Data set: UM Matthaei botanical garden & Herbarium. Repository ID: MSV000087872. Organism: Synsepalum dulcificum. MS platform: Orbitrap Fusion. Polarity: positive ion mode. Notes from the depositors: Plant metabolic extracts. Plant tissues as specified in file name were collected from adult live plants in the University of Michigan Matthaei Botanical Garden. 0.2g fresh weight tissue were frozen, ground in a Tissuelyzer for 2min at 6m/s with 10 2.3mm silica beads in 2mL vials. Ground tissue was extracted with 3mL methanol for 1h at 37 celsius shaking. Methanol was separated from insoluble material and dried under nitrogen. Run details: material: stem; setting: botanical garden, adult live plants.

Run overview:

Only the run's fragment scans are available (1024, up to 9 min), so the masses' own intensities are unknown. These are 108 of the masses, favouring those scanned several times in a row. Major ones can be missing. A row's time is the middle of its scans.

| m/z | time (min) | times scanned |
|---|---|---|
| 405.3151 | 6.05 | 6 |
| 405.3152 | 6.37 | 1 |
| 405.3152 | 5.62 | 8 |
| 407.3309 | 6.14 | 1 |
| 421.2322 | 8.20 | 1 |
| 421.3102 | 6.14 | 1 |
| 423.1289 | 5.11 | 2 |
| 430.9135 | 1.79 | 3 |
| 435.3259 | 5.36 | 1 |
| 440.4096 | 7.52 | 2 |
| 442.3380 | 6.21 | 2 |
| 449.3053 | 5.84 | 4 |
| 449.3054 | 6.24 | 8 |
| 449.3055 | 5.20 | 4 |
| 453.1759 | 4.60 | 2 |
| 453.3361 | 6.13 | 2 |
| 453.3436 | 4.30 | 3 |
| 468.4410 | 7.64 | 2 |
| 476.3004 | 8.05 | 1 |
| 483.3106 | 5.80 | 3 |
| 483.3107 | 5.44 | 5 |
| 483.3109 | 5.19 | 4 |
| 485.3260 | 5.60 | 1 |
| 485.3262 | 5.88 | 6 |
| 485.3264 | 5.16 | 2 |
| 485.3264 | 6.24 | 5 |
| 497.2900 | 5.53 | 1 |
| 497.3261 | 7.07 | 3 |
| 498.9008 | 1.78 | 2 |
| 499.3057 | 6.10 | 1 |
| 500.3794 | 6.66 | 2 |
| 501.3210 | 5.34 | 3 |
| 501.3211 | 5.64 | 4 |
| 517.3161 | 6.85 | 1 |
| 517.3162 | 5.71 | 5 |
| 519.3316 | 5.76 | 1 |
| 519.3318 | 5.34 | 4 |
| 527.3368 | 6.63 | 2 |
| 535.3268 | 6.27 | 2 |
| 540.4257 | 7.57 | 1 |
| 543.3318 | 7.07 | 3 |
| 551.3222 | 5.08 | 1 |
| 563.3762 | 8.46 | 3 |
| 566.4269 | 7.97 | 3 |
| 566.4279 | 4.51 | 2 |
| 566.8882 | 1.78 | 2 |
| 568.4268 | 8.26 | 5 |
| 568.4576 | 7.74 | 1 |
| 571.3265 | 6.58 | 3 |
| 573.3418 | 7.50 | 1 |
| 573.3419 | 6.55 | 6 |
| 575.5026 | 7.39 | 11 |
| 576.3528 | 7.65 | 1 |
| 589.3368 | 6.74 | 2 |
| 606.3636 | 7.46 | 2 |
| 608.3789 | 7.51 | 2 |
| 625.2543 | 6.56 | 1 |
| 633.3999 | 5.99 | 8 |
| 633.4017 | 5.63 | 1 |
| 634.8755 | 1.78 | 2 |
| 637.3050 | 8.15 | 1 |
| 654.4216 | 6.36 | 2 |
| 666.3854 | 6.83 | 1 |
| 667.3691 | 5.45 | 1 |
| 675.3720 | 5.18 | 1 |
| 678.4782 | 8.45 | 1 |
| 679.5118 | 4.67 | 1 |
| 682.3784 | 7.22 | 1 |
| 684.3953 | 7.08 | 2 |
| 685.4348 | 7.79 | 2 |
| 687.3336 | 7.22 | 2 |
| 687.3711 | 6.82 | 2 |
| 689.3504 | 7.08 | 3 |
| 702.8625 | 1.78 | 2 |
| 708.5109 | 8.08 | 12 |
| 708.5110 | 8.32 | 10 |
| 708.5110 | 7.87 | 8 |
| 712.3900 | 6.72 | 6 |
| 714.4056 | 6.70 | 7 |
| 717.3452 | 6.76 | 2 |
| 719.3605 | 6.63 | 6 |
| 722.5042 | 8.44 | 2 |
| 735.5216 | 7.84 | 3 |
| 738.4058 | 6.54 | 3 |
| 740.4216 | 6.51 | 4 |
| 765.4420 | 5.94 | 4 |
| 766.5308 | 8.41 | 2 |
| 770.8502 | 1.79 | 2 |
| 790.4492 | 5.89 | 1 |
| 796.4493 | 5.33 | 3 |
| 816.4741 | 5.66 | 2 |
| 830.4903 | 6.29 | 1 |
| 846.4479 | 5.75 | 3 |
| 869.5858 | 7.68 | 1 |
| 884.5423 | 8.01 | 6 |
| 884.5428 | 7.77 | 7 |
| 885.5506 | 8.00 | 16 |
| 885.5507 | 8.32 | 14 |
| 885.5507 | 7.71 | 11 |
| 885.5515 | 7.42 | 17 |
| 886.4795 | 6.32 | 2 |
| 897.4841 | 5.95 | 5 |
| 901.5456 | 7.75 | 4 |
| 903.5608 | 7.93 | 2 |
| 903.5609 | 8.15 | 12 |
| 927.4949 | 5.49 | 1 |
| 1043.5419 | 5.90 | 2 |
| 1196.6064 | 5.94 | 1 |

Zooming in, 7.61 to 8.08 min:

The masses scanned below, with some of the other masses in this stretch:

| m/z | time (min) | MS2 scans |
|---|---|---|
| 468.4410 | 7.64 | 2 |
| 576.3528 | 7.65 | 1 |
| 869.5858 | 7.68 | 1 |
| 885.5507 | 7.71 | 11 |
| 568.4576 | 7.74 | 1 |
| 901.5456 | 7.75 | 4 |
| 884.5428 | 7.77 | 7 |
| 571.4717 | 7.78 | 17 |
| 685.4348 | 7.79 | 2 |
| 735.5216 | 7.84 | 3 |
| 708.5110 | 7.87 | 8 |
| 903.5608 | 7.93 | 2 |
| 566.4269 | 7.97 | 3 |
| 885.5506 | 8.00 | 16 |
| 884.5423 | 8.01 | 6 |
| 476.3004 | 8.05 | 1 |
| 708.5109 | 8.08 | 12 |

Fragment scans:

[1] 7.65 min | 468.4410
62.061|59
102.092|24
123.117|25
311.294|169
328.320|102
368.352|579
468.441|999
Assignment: [M+H]+ of C29H57NO3; probably CCCCCCCCCCCCCCCCCC(=O)OCCN1C(C)(C)CC(O)CC1(C)C or a near isomer. (p = 0.71). Class: Fatty Acyls.
Peak assignments: 62.061 C2H8NO+ | 102.092 C5H12NO+ | 123.117 C9H15+ | 311.294 C20H39O2+ loss of C9H19NO | 328.320 C20H42NO2+ loss of C9H16O | 368.352 C23H46NO2+ loss of C6H12O | 468.441 precursor

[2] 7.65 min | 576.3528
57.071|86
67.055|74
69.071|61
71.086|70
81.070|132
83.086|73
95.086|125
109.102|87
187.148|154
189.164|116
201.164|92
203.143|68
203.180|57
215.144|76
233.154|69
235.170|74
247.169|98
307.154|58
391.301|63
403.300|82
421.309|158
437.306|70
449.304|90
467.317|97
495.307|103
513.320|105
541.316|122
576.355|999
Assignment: Tentative composition C32H50NO8+. (p = 0.58).
Peak assignments: 57.071 C4H9+ | 67.055 C5H7+ | 69.071 C5H9+ | 71.086 C5H11+ | 81.070 C6H9+ | 83.086 C6H11+ | 95.086 C7H11+ | 109.102 C8H13+ | 203.143 C14H19O+ | 203.180 C15H23+ | 215.144 C15H19O+ | 233.154 C15H21O2+ | 235.170 C15H23O2+ | 247.169 C16H23O2+ | 307.154 C17H23O5+ | 391.301 C28H39O+ loss of C4H11NO7 | 403.300 C29H39O+ | 421.309 C29H41O2+ loss of C3H9NO6 | 437.306 C29H41O3+ loss of C3H9NO5 | 449.304 C30H41O3+ | 467.317 C30H43O4+ loss of C2H7NO4 | 513.320 C31H45O6+ loss of CH5NO2 | 541.316 C32H45O7+ loss of H2O + NH3 | 576.355 precursor

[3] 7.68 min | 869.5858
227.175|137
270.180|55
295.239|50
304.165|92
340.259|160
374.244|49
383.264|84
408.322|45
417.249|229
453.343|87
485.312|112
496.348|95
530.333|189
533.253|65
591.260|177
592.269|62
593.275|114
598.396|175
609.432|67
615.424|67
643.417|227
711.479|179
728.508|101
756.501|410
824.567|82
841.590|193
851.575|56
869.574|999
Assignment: Neutral losses: H2O to 851.575, CO to 841.590, CH3NO to 824.567.

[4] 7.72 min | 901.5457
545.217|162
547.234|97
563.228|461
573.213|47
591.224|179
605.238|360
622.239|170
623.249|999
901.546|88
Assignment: Tentative composition C55H73N4O7+. (p = 0.64).
Candidates for C55H72N4O7 [M+H]+, with the chance of each: 0.50 C=CC1=C(C)C2=NC1=CC1=NC(=C(CC)C1=CO)C=c1[nH]c3c(c1C)C(=O)C(O)(C(=O)OC)C=3C1=NC(=C2)C(C)C1CCC(=O)OCC=C(C)CCCC(C)CCCC(C)CCCC(C)C | 0.50 none of these
Peak assignments: 545.217 C33H29N4O4+ | 547.234 C33H31N4O4+ | 563.228 C33H31N4O5+ | 573.213 C34H29N4O5+ | 591.224 C34H31N4O6+ | 605.238 C35H33N4O6+ | 623.249 C35H35N4O7+ | 901.546 precursor

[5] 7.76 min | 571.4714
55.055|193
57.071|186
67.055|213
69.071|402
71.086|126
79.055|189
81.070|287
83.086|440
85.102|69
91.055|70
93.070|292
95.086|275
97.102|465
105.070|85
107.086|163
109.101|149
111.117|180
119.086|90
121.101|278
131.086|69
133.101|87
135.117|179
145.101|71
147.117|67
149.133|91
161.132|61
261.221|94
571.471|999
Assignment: Tentative composition C37H63O4+.
Peak assignments: 55.055 C4H7+ | 57.071 C4H9+ | 67.055 C5H7+ | 69.071 C5H9+ | 71.086 C5H11+ | 79.055 C6H7+ | 81.070 C6H9+ | 83.086 C6H11+ | 85.102 C6H13+ | 91.055 C7H7+ | 93.070 C7H9+ | 95.086 C7H11+ | 97.102 C7H13+ | 105.070 C8H9+ | 107.086 C8H11+ | 109.101 C8H13+ | 111.117 C8H15+ | 119.086 C9H11+ | 121.101 C9H13+ | 131.086 C10H11+ | 133.101 C10H13+ | 135.117 C10H15+ | 145.101 C11H13+ | 147.117 C11H15+ | 149.133 C11H17+ | 161.132 C12H17+ | 261.221 C18H29O+ | 571.471 precursor

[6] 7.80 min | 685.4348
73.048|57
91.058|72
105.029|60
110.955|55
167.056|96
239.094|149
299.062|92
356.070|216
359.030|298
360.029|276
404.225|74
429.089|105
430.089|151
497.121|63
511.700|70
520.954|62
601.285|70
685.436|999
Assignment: Ion formula C42H63NaO4P+; adduct and structure open. Another ion of the same compound would help confirm this.

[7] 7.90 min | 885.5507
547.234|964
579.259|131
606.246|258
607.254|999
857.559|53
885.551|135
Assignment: Tentatively Pheophytin-b, C=Cc1c(C)c2cc3nc(c4c5[nH]c(cc6nc(cc1[nH]2)C(C=O)=C6CC)c(C)c5C(=O)C4C(=O)OC)C(CCC(=O)OCC=C(C)CCCC(C)CCCC(C)CCCC(C)C)C3C or a related isomer (C55H72N4O6, [M+H]+). (p = 0.67). Class: Tetrapyrroles and derivatives.
Peak assignments: 547.234 C33H31N4O4+ | 579.259 C34H35N4O5+ | 606.246 C35H34N4O6+• | 607.254 C35H35N4O6+ | 857.559 C54H73N4O5+ loss of CO | 885.551 precursor

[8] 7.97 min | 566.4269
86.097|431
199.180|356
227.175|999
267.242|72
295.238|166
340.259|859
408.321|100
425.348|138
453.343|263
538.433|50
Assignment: C30H56N5O5+; most likely C30H55N5O5 as [M+H]+. No structure assigned. (p = 0.98). Class: Carboxylic acids and derivatives.
Candidates for C30H55N5O5 [M+H]+, with the chance of each: 0.19 CC(C)CC1NC(=O)C(CC(C)C)NC(=O)C(CC(C)C)NC(=O)C(CC(C)C)NC(=O)C(CC(C)C)NC1=O | 0.13 Viscumamide, CCC(C)C1NC(=O)C(CC(C)C)NC(=O)C(C(C)CC)NC(=O)C(CC(C)C)NC(=O)C(CC(C)C)NC1=O | 0.07 Clavatustide C, CCC(C)C1NC(=O)C(CC(C)C)NC(=O)C(CC(C)C)NC(=O)C(CC(C)C)NC(=O)C(C(C)CC)NC1=O | 0.07 Cyclo-(L-Ile-Leu-Leu-Leu-Leu), CCC(C)C1NC(=O)C(CC(C)C)NC(=O)C(CC(C)C)NC(=O)C(CC(C)C)NC(=O)C(CC(C)C)NC1=O | 0.54 none of these
Peak assignments: 86.097 C5H12N+ | 199.180 C11H23N2O+ | 227.175 C12H23N2O2+ | 267.242 C16H31N2O+ | 295.238 C17H31N2O2+ | 340.259 C18H34N3O3+ | 408.321 C23H42N3O3+ loss of C7H14N2O2 | 425.348 C23H45N4O3+ loss of C7H11NO2 | 453.343 C24H45N4O4+ loss of C6H11NO | 538.433 C29H56N5O4+ loss of CO

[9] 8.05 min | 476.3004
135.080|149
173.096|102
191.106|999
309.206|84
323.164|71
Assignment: [M+NH4]+ of C27H38O6, probably CCCCOCCOCC(O)COc1ccc(C(C)(C)c2ccc(OCC3CO3)cc2)cc1. (p = 0.78). Class: Benzene and substituted derivatives.
Candidates for C27H38O6 [M+NH4]+, with the chance of each: 0.78 CCCCOCCOCC(O)COc1ccc(C(C)(C)c2ccc(OCC3CO3)cc2)cc1 | 0.22 none of these
Peak assignments: 135.080 C9H11O+ | 173.096 C12H13O+ | 191.106 C12H15O2+ (piece *C(C)(C)c1ccc(OCC2CO2)cc1) | 309.206 C18H29O4+ (piece *C(C)(C)c1ccc(OCC(O)COCCOCCCC)cc1)

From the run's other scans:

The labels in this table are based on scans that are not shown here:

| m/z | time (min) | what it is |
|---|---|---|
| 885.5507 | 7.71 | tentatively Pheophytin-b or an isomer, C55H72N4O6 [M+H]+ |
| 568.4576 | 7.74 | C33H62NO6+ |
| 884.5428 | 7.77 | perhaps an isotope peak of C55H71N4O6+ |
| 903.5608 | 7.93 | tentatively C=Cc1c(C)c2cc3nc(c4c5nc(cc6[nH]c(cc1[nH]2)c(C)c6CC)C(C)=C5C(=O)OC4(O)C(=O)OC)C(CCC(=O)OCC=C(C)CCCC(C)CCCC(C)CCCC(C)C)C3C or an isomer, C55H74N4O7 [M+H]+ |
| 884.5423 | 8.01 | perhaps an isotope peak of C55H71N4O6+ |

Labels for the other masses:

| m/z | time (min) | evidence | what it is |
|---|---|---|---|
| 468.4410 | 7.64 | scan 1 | likely CCCCCCCCCCCCCCCCCC(=O)OCCN1C(C)(C)CC(O)CC1(C)C or an isomer, C29H57NO3 [M+H]+, usually a lab contaminant |
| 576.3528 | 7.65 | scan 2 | tentatively C32H50NO8+ |
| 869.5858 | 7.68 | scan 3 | unknown |
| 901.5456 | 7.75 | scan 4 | tentatively C55H73N4O7+ |
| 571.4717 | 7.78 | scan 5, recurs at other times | tentatively C37H63O4+ (perhaps background, or a peak's tail) |
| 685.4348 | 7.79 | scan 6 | probably C42H63NaO4P+ |
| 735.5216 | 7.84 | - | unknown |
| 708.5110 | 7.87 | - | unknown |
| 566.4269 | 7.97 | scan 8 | probably C30H55N5O5 [M+H]+ |
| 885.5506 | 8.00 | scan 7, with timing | tentatively Pheophytin-b or an isomer, C55H72N4O6 [M+H]+, though it may just be [M+H-H2O]+ of the molecule that gives 903.5608 (C55H74N4O7) |
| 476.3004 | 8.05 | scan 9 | likely CCCCOCCOCC(O)COc1ccc(C(C)(C)c2ccc(OCC3CO3)cc2)cc1, C27H38O6 [M+NH4]+, usually a lab contaminant |
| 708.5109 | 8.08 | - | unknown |